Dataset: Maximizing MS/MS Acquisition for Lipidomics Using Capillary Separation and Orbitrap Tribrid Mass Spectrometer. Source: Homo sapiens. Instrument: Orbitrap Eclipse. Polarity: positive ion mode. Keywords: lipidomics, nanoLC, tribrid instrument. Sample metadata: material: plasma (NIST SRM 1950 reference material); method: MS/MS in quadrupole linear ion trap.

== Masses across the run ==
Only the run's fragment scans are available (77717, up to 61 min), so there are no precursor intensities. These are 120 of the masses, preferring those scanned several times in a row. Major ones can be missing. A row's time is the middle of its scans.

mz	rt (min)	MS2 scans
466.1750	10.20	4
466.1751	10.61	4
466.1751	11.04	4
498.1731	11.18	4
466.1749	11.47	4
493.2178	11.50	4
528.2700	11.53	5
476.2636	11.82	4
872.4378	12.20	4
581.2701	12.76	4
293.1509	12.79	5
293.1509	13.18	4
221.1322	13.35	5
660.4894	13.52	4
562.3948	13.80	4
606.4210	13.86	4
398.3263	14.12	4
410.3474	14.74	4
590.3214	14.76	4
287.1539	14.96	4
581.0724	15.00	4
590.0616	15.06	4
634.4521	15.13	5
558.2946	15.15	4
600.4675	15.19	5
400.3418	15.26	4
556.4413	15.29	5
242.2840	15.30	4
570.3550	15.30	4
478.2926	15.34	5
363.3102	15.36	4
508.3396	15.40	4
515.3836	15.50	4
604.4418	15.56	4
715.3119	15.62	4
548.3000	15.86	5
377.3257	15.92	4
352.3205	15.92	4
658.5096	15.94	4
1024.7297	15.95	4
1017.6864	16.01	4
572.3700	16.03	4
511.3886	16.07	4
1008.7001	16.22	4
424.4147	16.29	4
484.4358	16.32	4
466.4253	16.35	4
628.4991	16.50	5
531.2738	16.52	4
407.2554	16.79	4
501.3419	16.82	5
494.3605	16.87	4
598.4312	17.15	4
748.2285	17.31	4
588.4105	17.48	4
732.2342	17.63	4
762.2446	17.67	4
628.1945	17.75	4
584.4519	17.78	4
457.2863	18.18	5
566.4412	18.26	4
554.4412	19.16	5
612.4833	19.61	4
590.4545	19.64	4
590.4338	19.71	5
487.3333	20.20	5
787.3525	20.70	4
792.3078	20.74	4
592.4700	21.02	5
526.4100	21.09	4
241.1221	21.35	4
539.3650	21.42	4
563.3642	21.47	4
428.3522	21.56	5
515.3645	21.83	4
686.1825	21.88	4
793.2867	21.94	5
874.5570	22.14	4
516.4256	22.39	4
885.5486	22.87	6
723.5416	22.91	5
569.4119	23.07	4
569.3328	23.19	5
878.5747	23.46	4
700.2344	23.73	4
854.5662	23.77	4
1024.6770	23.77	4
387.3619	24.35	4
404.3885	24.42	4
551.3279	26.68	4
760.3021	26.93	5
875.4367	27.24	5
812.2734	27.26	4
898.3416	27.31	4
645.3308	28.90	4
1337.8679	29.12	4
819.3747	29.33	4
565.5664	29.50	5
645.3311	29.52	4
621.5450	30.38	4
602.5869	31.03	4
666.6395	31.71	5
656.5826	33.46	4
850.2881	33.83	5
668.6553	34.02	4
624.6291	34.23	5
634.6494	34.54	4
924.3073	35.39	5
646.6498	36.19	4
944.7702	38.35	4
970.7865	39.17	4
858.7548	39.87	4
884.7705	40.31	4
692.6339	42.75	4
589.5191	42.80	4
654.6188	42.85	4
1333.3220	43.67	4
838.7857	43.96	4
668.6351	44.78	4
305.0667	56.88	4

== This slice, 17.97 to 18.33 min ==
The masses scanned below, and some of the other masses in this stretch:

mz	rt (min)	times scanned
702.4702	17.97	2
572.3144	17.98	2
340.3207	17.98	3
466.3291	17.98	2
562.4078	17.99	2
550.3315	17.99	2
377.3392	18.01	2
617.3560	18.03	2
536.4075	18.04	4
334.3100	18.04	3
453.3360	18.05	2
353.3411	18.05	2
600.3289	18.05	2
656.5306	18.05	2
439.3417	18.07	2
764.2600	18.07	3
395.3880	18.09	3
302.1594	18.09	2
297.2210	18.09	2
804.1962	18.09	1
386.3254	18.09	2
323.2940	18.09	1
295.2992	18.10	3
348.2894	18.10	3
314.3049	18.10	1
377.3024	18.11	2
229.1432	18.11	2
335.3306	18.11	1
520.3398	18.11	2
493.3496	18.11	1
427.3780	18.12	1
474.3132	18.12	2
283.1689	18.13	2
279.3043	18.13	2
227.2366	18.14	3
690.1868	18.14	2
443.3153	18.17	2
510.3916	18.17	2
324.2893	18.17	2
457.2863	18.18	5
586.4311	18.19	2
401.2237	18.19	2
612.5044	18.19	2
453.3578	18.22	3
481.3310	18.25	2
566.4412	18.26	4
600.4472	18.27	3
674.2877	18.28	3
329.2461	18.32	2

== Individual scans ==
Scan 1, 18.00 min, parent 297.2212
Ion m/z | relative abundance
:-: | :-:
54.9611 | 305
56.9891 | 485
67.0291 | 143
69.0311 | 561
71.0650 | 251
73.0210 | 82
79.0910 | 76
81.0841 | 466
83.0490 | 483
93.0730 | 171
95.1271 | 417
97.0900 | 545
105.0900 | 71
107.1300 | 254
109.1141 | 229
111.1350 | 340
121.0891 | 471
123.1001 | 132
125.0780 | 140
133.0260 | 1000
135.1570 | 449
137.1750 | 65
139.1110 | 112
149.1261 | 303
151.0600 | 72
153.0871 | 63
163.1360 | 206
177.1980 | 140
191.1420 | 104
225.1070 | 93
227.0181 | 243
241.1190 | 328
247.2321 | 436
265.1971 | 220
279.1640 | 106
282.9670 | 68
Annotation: Unknown.

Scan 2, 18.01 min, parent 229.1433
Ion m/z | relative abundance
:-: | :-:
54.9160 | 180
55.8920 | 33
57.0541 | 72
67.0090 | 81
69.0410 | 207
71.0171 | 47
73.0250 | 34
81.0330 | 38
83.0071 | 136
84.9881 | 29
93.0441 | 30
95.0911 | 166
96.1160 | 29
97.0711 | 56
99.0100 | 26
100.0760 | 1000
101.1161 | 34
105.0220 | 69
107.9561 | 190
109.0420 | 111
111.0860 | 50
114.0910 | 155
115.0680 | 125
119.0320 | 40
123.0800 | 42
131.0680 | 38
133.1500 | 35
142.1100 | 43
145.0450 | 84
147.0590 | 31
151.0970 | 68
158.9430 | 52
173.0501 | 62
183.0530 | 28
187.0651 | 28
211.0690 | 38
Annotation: No confident match or formula.

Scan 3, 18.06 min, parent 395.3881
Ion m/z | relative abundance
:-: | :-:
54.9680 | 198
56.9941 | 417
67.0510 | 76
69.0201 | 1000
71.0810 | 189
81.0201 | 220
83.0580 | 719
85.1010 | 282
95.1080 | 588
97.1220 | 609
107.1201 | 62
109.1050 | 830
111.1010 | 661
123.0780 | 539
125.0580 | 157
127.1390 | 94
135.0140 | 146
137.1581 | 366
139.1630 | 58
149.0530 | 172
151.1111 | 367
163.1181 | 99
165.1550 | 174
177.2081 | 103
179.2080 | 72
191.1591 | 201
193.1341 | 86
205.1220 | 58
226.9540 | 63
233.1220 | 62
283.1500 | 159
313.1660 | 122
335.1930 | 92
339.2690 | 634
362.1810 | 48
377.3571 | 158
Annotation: Composition C26H51O2+; not identified further. A better scan would help confirm this.

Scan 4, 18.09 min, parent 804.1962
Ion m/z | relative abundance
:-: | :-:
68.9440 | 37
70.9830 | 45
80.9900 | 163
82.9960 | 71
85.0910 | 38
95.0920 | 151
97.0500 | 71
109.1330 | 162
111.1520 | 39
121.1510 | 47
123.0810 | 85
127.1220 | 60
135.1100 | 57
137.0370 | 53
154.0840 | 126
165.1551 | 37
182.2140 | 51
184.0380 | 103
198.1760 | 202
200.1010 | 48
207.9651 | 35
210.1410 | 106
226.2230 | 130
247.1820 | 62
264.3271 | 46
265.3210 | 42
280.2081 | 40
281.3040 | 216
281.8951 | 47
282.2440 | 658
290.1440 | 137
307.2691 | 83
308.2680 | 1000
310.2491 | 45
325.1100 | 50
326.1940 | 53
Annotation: No confident match or formula.

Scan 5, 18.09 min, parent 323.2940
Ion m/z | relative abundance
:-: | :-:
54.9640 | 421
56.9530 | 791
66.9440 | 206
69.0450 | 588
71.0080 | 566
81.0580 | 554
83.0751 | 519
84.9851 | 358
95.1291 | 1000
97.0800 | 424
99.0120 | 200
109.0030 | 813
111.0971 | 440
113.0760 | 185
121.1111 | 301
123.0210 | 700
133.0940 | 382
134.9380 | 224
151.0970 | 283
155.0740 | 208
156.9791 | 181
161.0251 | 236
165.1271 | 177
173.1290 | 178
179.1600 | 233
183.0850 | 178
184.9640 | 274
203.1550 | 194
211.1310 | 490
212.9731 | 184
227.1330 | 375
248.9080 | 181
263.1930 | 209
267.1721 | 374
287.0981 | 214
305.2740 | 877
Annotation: Not annotated.

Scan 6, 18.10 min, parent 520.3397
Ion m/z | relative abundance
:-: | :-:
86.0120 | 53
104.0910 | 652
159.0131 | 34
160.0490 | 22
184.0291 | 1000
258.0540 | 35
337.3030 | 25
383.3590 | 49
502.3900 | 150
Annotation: Composition C26H51NO7P+; not identified further. A better scan would help confirm this.

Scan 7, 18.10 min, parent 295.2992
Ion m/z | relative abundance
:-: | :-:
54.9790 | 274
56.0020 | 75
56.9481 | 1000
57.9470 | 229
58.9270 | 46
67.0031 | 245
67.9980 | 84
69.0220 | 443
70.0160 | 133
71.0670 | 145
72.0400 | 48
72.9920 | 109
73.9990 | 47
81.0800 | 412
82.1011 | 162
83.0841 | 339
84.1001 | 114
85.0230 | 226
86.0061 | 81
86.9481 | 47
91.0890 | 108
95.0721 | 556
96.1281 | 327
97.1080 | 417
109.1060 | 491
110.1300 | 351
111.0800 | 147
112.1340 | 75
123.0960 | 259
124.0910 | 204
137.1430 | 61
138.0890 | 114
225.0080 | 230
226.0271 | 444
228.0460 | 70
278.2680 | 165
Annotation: Composition C20H39O+; not identified further. A better scan would help confirm this. Some main peaks are unassigned, so the spectrum may be mixed.

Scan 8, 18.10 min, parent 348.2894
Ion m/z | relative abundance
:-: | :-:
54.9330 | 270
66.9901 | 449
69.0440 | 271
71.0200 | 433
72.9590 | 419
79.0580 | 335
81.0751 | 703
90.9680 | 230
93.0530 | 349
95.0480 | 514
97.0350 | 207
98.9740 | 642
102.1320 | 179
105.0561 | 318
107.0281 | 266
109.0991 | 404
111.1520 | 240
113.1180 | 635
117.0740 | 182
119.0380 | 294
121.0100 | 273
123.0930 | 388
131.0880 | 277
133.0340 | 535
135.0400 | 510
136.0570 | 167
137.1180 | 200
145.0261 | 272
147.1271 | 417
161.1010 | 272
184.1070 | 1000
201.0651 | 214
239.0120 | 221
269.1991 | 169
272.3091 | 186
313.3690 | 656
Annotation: Tentative composition C22H38NO2+. Some main peaks are unassigned, so the spectrum may be mixed.

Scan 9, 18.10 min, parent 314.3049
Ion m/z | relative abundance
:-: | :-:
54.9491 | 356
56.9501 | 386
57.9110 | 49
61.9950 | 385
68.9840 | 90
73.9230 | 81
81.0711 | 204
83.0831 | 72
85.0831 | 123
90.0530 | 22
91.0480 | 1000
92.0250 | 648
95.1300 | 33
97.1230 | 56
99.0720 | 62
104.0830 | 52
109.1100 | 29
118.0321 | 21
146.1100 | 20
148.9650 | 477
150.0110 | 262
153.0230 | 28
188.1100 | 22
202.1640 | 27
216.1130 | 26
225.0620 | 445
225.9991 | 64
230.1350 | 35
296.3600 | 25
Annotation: Tentative composition C19H40NO2+. Some main peaks are unassigned, so the spectrum may be mixed.

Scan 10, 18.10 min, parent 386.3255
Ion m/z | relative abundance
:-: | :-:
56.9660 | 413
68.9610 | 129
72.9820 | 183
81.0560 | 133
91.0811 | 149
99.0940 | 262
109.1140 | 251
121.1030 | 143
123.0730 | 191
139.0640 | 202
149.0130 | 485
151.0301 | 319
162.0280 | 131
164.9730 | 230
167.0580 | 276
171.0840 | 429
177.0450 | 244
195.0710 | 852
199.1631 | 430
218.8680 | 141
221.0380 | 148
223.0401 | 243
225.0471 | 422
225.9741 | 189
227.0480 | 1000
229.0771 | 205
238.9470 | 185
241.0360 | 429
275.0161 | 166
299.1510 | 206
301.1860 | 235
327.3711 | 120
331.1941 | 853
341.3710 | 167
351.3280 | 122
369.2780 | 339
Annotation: Reads as siloxane background ion. A better scan would help confirm this. (p = 0.93)

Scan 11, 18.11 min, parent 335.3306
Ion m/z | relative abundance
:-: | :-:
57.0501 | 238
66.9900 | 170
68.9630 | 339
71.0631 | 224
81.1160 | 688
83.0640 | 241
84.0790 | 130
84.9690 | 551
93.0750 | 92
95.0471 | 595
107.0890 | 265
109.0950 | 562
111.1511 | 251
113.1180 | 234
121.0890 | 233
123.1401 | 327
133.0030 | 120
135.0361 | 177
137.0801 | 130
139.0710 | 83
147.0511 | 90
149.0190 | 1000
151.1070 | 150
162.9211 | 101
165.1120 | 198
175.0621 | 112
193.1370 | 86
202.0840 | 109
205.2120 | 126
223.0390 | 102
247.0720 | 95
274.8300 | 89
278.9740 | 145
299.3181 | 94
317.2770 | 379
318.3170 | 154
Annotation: Unknown.

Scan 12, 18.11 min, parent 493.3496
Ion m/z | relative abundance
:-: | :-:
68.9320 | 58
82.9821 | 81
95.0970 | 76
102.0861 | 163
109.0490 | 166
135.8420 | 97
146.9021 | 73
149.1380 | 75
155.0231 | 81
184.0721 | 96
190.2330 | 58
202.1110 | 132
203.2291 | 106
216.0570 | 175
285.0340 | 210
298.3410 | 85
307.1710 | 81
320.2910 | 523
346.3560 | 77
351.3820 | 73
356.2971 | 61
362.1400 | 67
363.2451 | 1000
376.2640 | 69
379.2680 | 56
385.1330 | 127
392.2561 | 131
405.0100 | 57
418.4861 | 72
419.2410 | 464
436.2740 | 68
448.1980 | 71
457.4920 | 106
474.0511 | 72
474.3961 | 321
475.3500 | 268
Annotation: Tentative composition C27H50NaO6+. Another ion of the same compound would help confirm this.

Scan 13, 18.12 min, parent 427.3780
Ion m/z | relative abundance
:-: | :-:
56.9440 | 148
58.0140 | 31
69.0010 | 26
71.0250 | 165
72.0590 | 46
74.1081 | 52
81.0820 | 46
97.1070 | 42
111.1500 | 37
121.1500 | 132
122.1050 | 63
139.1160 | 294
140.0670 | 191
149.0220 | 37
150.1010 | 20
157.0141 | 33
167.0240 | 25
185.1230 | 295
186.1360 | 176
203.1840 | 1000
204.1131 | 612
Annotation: Composition C26H51O4+; not identified further. A better scan would help confirm this. Some main peaks are unassigned, so the spectrum may be mixed.

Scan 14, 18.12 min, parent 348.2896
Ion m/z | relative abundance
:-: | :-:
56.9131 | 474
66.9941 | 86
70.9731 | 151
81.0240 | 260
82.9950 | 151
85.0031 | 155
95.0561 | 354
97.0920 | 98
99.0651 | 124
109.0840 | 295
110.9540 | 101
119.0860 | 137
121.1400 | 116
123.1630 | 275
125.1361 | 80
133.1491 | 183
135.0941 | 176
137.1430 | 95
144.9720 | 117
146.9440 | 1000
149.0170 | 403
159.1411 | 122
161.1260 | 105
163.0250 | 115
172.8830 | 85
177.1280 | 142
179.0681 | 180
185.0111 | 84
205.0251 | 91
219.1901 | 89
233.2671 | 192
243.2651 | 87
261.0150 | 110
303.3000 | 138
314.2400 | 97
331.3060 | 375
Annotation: Tentative composition C22H38NO2+. Some main peaks are unassigned, so the spectrum may be mixed.

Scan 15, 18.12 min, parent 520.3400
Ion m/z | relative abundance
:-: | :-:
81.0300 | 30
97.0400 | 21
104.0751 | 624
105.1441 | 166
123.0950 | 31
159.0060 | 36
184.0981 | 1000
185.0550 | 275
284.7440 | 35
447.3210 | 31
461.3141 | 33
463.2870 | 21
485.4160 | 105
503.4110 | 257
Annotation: Composition C26H51NO7P+; not identified further. A better scan would help confirm this.

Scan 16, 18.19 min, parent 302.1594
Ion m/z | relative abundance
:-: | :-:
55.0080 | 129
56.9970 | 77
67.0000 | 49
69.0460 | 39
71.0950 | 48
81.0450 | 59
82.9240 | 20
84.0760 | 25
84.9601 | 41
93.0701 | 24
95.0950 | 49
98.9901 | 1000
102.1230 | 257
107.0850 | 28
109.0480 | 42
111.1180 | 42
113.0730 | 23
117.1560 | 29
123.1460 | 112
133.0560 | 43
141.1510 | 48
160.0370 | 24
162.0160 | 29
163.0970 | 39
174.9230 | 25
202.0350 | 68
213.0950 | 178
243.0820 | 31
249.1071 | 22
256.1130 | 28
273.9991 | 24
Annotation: Tentative composition C14H24NO6+. A better scan would help confirm this. Some main peaks are unassigned, so the spectrum may be mixed.

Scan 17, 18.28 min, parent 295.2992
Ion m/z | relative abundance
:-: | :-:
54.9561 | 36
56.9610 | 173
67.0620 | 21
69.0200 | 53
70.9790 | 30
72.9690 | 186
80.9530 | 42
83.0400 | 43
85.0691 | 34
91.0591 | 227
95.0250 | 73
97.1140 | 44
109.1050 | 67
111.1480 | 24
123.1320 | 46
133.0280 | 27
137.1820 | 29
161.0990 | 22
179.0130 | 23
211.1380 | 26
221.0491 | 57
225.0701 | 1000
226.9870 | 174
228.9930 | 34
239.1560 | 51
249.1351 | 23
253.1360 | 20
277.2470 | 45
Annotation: Composition C20H39O+; not identified further. A better scan would help confirm this. Some main peaks are unassigned, so the spectrum may be mixed.

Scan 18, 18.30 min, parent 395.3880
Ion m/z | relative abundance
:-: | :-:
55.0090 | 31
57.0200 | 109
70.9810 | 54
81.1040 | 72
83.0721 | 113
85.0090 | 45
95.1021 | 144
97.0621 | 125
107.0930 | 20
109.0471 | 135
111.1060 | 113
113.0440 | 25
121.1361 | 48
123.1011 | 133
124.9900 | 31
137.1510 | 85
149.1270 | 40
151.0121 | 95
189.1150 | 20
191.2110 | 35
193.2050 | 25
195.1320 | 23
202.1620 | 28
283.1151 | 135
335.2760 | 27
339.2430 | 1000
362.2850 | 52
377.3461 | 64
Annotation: Composition C26H51O2+; not identified further. A better scan would help confirm this. Some main peaks are unassigned, so the spectrum may be mixed.

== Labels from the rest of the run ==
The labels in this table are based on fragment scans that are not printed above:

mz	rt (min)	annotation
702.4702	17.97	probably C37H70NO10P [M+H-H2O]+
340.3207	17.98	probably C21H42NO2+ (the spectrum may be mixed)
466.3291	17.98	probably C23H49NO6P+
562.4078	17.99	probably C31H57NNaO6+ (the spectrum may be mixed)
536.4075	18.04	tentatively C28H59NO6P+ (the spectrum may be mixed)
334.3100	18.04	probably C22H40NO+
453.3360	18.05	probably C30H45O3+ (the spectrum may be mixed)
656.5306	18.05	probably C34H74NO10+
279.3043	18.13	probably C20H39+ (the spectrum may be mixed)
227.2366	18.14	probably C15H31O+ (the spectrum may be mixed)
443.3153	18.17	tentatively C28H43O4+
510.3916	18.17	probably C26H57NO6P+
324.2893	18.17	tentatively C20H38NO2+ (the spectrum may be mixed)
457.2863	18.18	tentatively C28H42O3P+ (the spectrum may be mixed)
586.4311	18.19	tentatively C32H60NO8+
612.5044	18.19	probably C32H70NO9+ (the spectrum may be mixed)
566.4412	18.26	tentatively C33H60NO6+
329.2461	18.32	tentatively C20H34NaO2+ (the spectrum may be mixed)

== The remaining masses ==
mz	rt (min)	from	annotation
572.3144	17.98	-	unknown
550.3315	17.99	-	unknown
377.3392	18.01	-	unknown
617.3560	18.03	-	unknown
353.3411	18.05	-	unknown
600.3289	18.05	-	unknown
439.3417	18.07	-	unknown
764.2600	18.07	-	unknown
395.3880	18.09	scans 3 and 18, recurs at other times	probably C26H51O2+ (perhaps background, or a peak's tail)
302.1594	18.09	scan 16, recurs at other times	tentatively C14H24NO6+ (the spectrum may be mixed) (perhaps background, or a peak's tail)
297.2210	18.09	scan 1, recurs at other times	unknown (perhaps background, or a peak's tail)
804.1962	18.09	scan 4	unknown
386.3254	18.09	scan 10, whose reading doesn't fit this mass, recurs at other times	unknown (perhaps background, or a peak's tail)
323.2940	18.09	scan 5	unknown
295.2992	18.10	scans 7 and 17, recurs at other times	probably C20H39O+ (the spectrum may be mixed) (perhaps background, or a peak's tail)
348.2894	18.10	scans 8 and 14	tentatively C22H38NO2+ (the spectrum may be mixed)
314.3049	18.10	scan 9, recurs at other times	tentatively C19H40NO2+ (the spectrum may be mixed) (perhaps background, or a peak's tail)
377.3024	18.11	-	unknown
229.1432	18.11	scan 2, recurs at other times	unknown (perhaps background, or a peak's tail)
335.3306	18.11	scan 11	unknown
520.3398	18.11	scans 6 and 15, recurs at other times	probably C26H51NO7P+ (perhaps background, or a peak's tail)
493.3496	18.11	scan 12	tentatively C27H50NaO6+
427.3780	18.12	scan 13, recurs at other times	probably C26H51O4+ (the spectrum may be mixed) (perhaps background, or a peak's tail)
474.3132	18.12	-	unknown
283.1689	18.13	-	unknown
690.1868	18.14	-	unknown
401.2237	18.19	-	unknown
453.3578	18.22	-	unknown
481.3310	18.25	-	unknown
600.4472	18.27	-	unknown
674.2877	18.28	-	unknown